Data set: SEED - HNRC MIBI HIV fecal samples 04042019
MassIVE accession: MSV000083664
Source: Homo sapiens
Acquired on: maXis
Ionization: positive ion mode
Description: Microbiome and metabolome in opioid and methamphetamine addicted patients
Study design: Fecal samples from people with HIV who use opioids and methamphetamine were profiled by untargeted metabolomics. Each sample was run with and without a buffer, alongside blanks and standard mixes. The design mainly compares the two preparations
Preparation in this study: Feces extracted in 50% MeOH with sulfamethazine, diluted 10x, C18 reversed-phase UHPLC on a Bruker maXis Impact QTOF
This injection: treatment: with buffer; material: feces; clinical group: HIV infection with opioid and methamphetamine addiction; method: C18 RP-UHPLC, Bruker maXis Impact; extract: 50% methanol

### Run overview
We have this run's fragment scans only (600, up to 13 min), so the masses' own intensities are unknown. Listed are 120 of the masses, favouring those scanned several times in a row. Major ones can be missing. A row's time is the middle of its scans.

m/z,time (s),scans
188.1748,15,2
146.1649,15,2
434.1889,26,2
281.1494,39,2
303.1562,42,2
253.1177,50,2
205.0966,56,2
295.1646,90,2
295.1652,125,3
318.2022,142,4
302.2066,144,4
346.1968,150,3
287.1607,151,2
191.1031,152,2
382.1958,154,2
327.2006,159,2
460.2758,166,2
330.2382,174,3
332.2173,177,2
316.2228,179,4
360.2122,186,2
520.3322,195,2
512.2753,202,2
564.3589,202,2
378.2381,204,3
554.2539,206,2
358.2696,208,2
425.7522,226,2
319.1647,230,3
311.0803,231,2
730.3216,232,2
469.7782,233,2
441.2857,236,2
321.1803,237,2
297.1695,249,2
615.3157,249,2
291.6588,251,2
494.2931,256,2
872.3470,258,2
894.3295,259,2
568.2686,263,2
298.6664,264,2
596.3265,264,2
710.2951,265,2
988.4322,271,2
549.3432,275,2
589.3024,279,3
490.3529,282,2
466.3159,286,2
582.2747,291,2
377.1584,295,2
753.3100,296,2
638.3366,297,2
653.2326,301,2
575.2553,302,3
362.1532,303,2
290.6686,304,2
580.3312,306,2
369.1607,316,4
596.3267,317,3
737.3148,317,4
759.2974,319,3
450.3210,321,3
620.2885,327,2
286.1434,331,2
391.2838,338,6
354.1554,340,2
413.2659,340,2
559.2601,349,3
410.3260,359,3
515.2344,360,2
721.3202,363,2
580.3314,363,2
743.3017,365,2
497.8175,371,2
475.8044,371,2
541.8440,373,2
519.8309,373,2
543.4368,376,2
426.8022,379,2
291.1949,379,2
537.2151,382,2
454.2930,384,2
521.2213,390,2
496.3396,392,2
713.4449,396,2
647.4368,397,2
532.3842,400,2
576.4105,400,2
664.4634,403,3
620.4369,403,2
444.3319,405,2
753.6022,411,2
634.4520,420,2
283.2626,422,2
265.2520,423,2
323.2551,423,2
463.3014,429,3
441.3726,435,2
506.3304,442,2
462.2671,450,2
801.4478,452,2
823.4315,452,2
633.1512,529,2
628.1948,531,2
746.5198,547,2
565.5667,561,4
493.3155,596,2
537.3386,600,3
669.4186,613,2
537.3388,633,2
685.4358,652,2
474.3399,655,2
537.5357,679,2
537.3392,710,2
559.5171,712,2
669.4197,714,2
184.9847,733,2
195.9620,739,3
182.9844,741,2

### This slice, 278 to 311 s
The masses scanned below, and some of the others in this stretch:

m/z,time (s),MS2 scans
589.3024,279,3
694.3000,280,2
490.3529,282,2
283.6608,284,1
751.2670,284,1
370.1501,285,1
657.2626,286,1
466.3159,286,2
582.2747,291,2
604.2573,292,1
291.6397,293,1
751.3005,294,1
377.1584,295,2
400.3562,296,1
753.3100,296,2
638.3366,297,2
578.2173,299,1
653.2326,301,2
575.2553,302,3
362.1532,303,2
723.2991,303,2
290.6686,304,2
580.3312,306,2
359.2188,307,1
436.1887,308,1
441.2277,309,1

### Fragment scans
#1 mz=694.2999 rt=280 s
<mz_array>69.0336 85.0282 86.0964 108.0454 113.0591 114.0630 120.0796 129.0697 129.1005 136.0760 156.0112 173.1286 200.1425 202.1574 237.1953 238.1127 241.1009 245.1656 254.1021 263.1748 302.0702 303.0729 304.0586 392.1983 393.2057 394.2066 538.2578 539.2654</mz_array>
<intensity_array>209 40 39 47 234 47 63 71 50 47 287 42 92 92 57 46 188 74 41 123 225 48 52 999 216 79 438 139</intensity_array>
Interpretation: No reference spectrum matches. No formula scored well. By mass alone: 129.0697 C10H9+, 113.0591 C6H9O2+, 69.0336 C4H5O+.

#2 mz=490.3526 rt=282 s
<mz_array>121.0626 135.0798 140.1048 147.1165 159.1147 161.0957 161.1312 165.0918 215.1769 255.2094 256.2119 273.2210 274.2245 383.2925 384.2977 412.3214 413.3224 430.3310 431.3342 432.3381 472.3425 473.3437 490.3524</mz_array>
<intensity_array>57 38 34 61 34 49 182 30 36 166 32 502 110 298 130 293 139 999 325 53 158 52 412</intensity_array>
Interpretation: Likely formula C29H47NO5 ([M+H]+, ion C29H48NO5+). Likely class: Steroids and steroid derivatives.
Peak assignments: m/z 490.3524 C29H48NO5+ (precursor); m/z 472.3425 C29H46NO4+ loss of H2O; m/z 430.3310 C27H44NO3+ loss of C2H4O2; m/z 412.3214 C27H42NO2+ loss of C2H6O3; m/z 383.2925 C26H39O2+; m/z 273.2210 C19H29O+; m/z 255.2094 C19H27+; m/z 161.1312 C12H17+; m/z 161.0957 C11H13O+; m/z 147.1165 C11H15+
Chance of each structure for C29H47NO5 [M+H]+: CC(=O)OC1CC(CO)CNC12OC1CC3C4CCC5CC(O)CCC5(C)C4CCC3(C)C1C2C (in silico): 15%; CC(=O)OC1CCC2(C)C(CCC3C2CCC2(C)C3CC3OC4(NCC(CO)CC4O)C(C)C32)C1 (in silico): 3%; something else: 82%

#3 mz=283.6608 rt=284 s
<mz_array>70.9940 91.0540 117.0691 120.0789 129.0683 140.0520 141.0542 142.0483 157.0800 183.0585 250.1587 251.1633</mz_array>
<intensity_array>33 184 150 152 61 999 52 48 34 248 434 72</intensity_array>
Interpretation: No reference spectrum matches. No formula scored well.

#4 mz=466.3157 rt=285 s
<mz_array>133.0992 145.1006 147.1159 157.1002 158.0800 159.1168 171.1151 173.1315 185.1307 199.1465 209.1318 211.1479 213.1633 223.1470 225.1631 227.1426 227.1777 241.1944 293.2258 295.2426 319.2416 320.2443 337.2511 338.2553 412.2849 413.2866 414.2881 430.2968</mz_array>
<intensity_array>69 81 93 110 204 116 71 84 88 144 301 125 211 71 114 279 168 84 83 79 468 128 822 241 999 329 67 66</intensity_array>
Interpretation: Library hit: glycocholic acid; C26H43NO6; [M+H]+; CC(CCC(=O)NCC(=O)O)C1CCC2C3C(O)CC4CC(O)CCC4(C)C3CC(O)C12C. (Lipids and lipid-like molecules / Steroids and steroid derivatives).
Peak assignments: m/z 412.2849 C26H38NO3+ loss of 3 H2O; m/z 337.2511 C24H33O+; m/z 319.2416 C24H31+; m/z 241.1944 C18H25+; m/z 227.1777 C17H23+; m/z 227.1426 C16H19O+; m/z 225.1631 C17H21+; m/z 223.1470 C17H19+; m/z 213.1633 C16H21+; m/z 211.1479 C16H19+; m/z 209.1318 C16H17+; m/z 199.1465 C15H19+; m/z 173.1315 C13H17+; m/z 159.1168 C12H15+; m/z 158.0800 C7H12NO3+ from *C(C)CCC(=O)NCC(=O)O; m/z 157.1002 C12H13+; m/z 147.1159 C11H15+; m/z 145.1006 C11H13+

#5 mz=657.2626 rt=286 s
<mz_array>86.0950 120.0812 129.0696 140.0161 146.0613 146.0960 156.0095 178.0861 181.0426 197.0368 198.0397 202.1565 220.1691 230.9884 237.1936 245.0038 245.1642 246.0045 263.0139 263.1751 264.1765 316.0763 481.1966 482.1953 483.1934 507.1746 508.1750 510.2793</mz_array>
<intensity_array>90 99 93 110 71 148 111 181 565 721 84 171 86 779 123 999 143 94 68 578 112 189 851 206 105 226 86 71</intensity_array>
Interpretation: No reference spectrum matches. No formula scored well. By mass alone: 146.0960 C10H12N+, 129.0696 C10H9+.

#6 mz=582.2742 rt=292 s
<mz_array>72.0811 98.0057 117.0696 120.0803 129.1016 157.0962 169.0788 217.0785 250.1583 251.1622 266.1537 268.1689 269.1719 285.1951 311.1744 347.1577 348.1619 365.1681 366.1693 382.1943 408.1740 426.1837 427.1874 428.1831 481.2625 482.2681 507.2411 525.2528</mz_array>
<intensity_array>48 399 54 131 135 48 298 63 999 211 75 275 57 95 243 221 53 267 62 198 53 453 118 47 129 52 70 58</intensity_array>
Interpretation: Tentatively CNC(=O)NC(C(=O)NC(Cc1ccccc1)CC(O)C(Cc1ccccc1)NC(=O)OCc1cncs1)C(C)C (C30H39N5O5S, [M+H]+). Likely class: Carboxylic acids and derivatives.
Peak assignments: m/z 507.2411 C28H35N4O3S+ loss of C2H5NO2; m/z 481.2625 C27H37N4O2S+; m/z 428.1831 C27H26NO4+; m/z 426.1837 C23H28N3O3S+; m/z 382.1943 C22H28N3OS+; m/z 285.1951 C18H25N2O+; m/z 217.0785 C12H13N2S+; m/z 169.0788 C8H13N2S+; m/z 157.0962 C7H13N2O2+; m/z 129.1016 C6H13N2O+; m/z 117.0696 C9H9+; m/z 98.0057 C4H4NS+; m/z 72.0811 C4H10N+
Chance of each structure for C30H39N5O5S [M+H]+: CNC(=O)NC(C(=O)NC(Cc1ccccc1)CC(O)C(Cc1ccccc1)NC(=O)OCc1cncs1)C(C)C: 65%; something else: 35%

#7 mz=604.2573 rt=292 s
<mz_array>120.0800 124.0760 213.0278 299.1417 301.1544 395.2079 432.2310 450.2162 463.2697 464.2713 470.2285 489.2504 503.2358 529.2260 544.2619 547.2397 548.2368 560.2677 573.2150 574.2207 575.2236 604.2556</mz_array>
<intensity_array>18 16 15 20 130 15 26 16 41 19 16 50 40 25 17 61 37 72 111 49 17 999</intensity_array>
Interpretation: Appears at about the same time as scan 6, and the two masses fit one molecule, C30H39N5O5S, as [M+H]+ there and [M+Na]+ here. Tentatively CNC(=O)NC(C(=O)NC(Cc1ccccc1)CC(O)C(Cc1ccccc1)NC(=O)OCc1cncs1)C(C)C (C30H39N5O5S, [M+Na]+). Likely class: Carboxylic acids and derivatives. This ion alone may not settle the call.
Peak assignments: m/z 604.2556 C30H39N5NaO5S+ (precursor); m/z 544.2619 C29H37N4NaO5+•; m/z 529.2260 C30H33N4O3S+; m/z 503.2358 C27H34N3NaO5+•; m/z 489.2504 C25H37N4O4S+; m/z 463.2697 C27H35N4O3+; m/z 124.0760 C7H10NO+

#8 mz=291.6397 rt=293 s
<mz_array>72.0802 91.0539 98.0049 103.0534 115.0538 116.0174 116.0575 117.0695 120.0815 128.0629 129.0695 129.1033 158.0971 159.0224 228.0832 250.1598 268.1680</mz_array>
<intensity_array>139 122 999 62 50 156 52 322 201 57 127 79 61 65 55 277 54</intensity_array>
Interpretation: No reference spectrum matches. No formula scored well. By mass alone: 91.0539 C7H7+, 72.0802 C4H10N+.

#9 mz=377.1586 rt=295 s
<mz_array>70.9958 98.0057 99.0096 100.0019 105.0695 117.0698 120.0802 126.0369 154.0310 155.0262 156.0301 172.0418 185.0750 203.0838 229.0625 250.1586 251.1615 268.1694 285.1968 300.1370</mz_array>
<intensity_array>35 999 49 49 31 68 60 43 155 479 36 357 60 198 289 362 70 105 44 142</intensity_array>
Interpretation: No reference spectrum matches. No formula scored well. By mass alone: 117.0698 C9H9+.

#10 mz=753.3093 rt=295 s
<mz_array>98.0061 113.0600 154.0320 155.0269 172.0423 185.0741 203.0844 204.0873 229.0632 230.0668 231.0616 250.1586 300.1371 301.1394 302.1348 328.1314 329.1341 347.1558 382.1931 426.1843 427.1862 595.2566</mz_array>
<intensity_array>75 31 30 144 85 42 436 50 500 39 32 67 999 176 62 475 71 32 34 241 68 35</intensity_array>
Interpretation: Tentatively CC(C)C(NC(=O)N(C)Cc1csc(C(C)(O)CO)n1)C(=O)NC(Cc1ccccc1)CC(O)C(Cc1ccccc1)NC(=O)OCc1cncs1 (C37H48N6O7S2, [M+H]+). Likely class: Carboxylic acids and derivatives.
Peak assignments: m/z 250.1586 C18H20N+; m/z 185.0741 C8H13N2OS+; m/z 172.0423 C7H10NO2S+; m/z 155.0269 C6H7N2OS+; m/z 98.0061 C4H4NS+
Chance of each structure for C37H48N6O7S2 [M+H]+: CC(C)C(NC(=O)N(C)Cc1csc(C(C)(O)CO)n1)C(=O)NC(Cc1ccccc1)CC(O)C(Cc1ccccc1)NC(=O)OCc1cncs1: 63%; CC(C)C(NC(=O)N(C)Cc1csc(C(C)(C)OO)n1)C(=O)NC(Cc1ccccc1)CC(O)C(Cc1ccccc1)NC(=O)OCc1cncs1: 8%; something else: 29%

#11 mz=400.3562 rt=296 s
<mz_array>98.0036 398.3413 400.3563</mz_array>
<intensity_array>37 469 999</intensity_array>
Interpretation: Tentative composition C27H46NO+. This scan alone may not settle the call.

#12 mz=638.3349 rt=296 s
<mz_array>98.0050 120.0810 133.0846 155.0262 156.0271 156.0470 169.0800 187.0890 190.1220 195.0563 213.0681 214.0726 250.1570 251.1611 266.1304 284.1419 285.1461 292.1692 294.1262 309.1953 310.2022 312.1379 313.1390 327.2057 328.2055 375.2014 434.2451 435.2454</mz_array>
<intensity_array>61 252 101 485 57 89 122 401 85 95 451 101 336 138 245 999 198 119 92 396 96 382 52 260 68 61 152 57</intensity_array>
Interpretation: Likely formula C34H47N5O5S ([M+H]+, ion C34H48N5O5S+). Likely class: Carboxylic acids and derivatives.
Peak assignments: m/z 435.2454 C27H35N2OS+; m/z 375.2014 C19H27N4O4+; m/z 292.1692 C20H22NO+; m/z 266.1304 C13H20N3OS+; m/z 190.1220 C12H16NO+; m/z 187.0890 C8H15N2OS+; m/z 156.0470 C7H10NOS+; m/z 155.0262 C6H7N2OS+; m/z 98.0050 C4H4NS+
Chance of each structure for C34H47N5O5S [M+H]+: CC(=O)NC(Cc1ccccc1)C(O)CC(Cc1ccccc1)NC(=O)C(NC(=O)N(C)Cc1csc(C(C)(C)O)n1)C(C)C (in silico): 12%; CC(=O)NC(Cc1ccccc1)CC(O)C(Cc1ccccc1)NC(=O)C(NC(=O)N(C)Cc1csc(C(C)(C)O)n1)C(C)C (in silico): 4%; something else: 84%

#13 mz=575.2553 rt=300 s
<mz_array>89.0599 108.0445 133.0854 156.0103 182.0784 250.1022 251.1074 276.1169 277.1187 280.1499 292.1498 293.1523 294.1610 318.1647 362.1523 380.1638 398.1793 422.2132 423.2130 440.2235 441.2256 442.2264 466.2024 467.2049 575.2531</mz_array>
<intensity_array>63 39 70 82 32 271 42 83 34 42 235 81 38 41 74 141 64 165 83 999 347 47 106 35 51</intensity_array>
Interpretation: Tentative: para-Hydroxyatorvastatin (C33H35FN2O6, [M+H]+), CC(C)c1c(C(=O)Nc2ccc(O)cc2)c(-c2ccccc2)c(-c2ccc(F)cc2)n1CCC(O)CC(O)CC(=O)O, or a close isomer. Ambiguous: ortho-Hydroxyatorvastatin (CC(C)c1c(C(=O)Nc2ccccc2O)c(-c2ccccc2)c(-c2ccc(F)cc2)n1CCC(O)CC(O)CC(=O)O) fits too.
Peak assignments: m/z 575.2531 C33H36FN2O6+ (precursor); m/z 466.2024 C27H29FNO5+; m/z 422.2132 C29H27FN2+•; m/z 292.1498 C20H19FN+; m/z 276.1169 C19H15FN+; m/z 250.1022 C17H13FN+

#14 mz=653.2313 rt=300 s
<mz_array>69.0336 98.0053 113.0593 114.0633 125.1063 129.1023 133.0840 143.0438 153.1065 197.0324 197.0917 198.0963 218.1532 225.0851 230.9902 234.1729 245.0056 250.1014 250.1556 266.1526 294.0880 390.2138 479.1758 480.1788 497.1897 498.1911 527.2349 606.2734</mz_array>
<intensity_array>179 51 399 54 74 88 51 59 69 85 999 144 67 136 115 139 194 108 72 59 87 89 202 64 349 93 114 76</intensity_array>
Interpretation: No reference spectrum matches. No formula scored well. By mass alone: 143.0438 C5H7N2O3+, 129.1023 C6H13N2O+, 125.1063 C7H13N2+, 113.0593 C6H9O2+, 69.0336 C4H5O+.

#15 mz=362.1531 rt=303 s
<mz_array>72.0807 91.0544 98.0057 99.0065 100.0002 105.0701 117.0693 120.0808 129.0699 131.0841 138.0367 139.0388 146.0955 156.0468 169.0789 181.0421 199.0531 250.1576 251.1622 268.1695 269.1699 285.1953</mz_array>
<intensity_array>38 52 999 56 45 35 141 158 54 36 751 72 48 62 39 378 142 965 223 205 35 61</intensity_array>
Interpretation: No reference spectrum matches. Formula candidates: C18H24N3O3S+, score 0.53. Top candidate: [M+H]+ of C18H23N3O3S. Under C18H24N3O3S+: fragments: 268.1695 C18H22NO+, 181.0421 C8H9N2OS+, 156.0468 C7H10NOS+, 146.0955 C10H12N+, 138.0367 C7H8NS+, 129.0699 C10H9+, 117.0693 C9H9+, 98.0057 C4H4NS+, 91.0544 C7H7+.

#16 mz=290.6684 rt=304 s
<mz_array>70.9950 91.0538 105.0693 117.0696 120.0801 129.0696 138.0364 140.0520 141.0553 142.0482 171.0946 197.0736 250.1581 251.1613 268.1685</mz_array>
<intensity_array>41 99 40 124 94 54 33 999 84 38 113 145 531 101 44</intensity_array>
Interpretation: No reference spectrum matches. No formula scored well.

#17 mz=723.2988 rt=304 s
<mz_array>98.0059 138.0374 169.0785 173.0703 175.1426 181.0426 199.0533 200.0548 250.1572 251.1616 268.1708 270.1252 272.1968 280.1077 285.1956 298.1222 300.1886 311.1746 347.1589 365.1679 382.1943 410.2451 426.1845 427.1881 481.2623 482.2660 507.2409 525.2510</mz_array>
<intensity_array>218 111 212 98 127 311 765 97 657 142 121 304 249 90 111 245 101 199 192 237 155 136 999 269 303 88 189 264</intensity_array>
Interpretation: Likely formula C36H46N6O6S2 ([M+H]+, ion C36H47N6O6S2+). Likely class: Carboxylic acids and derivatives.
Peak assignments: m/z 285.1956 C18H25N2O+; m/z 272.1968 C13H26N3O3+; m/z 270.1252 C12H20N3O2S+; m/z 181.0426 C8H9N2OS+; m/z 175.1426 C8H19N2O2+; m/z 173.0703 C10H9N2O+; m/z 169.0785 C8H13N2S+; m/z 138.0374 C7H8NS+; m/z 98.0059 C4H4NS+
Chance of each structure for C36H46N6O6S2 [M+H]+: CC(C)c1nc(CN(O)C(=O)NC(C(=O)NC(Cc2ccccc2)CC(O)C(Cc2ccccc2)NC(=O)OCc2cncs2)C(C)C)cs1: 22%; CC(C)C(NC(=O)NCc1csc(C(C)(C)O)n1)C(=O)NC(Cc1ccccc1)CC(O)C(Cc1ccccc1)NC(=O)OCc1cncs1 (in silico): 14%; something else: 64%

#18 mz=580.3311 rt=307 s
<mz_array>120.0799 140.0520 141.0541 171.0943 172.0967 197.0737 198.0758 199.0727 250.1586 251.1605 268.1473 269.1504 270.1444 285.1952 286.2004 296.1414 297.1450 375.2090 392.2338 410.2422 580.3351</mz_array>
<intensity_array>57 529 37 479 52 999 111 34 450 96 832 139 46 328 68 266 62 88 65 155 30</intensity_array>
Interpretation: Likely formula C32H45N5O3S ([M+H]+, ion C32H46N5O3S+). Likely class: Carboxylic acids and derivatives.
Peak assignments: m/z 580.3351 C32H46N5O3S+ (precursor); m/z 410.2422 C24H32N3O3+; m/z 392.2338 C21H34N3O2S+; m/z 285.1952 C18H25N2O+; m/z 268.1473 C13H22N3OS+; m/z 250.1586 C18H20N+; m/z 197.0737 C9H13N2OS+; m/z 171.0943 C8H15N2S+; m/z 140.0520 C7H10NS+
Chance of each structure for C32H45N5O3S [M+H]+: CC(C)c1nc(CN(C)C(=O)NC(C(=O)NC(Cc2ccccc2)CC(O)C(N)Cc2ccccc2)C(C)C)cs1: 60%; something else: 40%

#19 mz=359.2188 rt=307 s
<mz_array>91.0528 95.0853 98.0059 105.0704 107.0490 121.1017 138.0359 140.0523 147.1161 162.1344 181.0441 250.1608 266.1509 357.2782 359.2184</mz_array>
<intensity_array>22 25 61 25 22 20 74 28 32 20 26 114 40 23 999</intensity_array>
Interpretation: The ion is C20H32NaO4+. This scan alone may not settle the call.

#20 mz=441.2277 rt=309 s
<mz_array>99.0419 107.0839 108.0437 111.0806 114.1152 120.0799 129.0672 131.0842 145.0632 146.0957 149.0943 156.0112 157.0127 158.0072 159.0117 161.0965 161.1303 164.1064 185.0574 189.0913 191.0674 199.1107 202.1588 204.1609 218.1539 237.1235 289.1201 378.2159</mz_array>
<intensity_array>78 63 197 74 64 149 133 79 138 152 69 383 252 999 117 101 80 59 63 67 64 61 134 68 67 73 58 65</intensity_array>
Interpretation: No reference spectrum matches. No formula scored well. By mass alone: 164.1064 C10H14NO+, 157.0127 C6H5O5+, 146.0957 C10H12N+, 111.0806 C7H11O+.

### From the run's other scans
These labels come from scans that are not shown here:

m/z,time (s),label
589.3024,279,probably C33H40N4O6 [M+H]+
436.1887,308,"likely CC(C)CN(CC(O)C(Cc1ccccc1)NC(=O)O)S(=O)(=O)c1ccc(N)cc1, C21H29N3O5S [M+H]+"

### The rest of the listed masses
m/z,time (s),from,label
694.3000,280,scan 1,unassigned
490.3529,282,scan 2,probably C29H47NO5 [M+H]+
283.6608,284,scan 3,unassigned
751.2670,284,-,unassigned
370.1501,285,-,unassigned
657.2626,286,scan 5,unassigned
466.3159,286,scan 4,"putatively glycocholic acid, C26H43NO6 [M+H]+"
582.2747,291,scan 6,"tentatively CNC(=O)NC(C(=O)NC(Cc1ccccc1)CC(O)C(Cc1ccccc1)NC(=O)OCc1cncs1)C(C)C, C30H39N5O5S [M+H]+"
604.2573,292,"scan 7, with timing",probably [M+Na]+ of the molecule that gives 582.2747 (C30H39N5O5S)
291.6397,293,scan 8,unassigned
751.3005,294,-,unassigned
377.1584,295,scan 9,unassigned
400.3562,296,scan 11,tentatively C27H46NO+
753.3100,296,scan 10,"tentatively CC(C)C(NC(=O)N(C)Cc1csc(C(C)(O)CO)n1)C(=O)NC(Cc1ccccc1)CC(O)C(Cc1ccccc1)NC(=O)OCc1cncs1, C37H48N6O7S2 [M+H]+"
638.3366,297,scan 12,probably C34H47N5O5S [M+H]+
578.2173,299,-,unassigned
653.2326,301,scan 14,unassigned
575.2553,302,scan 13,"tentatively para-Hydroxyatorvastatin or an isomer, C33H35FN2O6 [M+H]+"
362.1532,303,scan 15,unassigned
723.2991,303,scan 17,probably C36H46N6O6S2 [M+H]+
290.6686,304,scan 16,unassigned
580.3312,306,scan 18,probably C32H45N5O3S [M+H]+
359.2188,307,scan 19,probably C20H32NaO4+
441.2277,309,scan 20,unassigned

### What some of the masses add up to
- At 291 s, 2 masses probably come from one molecule, tentatively CNC(=O)NC(C(=O)NC(Cc1ccccc1)CC(O)C(Cc1ccccc1)NC(=O)OCc1cncs1)C(C)C (C30H39N5O5S): 582.2747 [M+H]+ and 604.2573 [M+Na]+.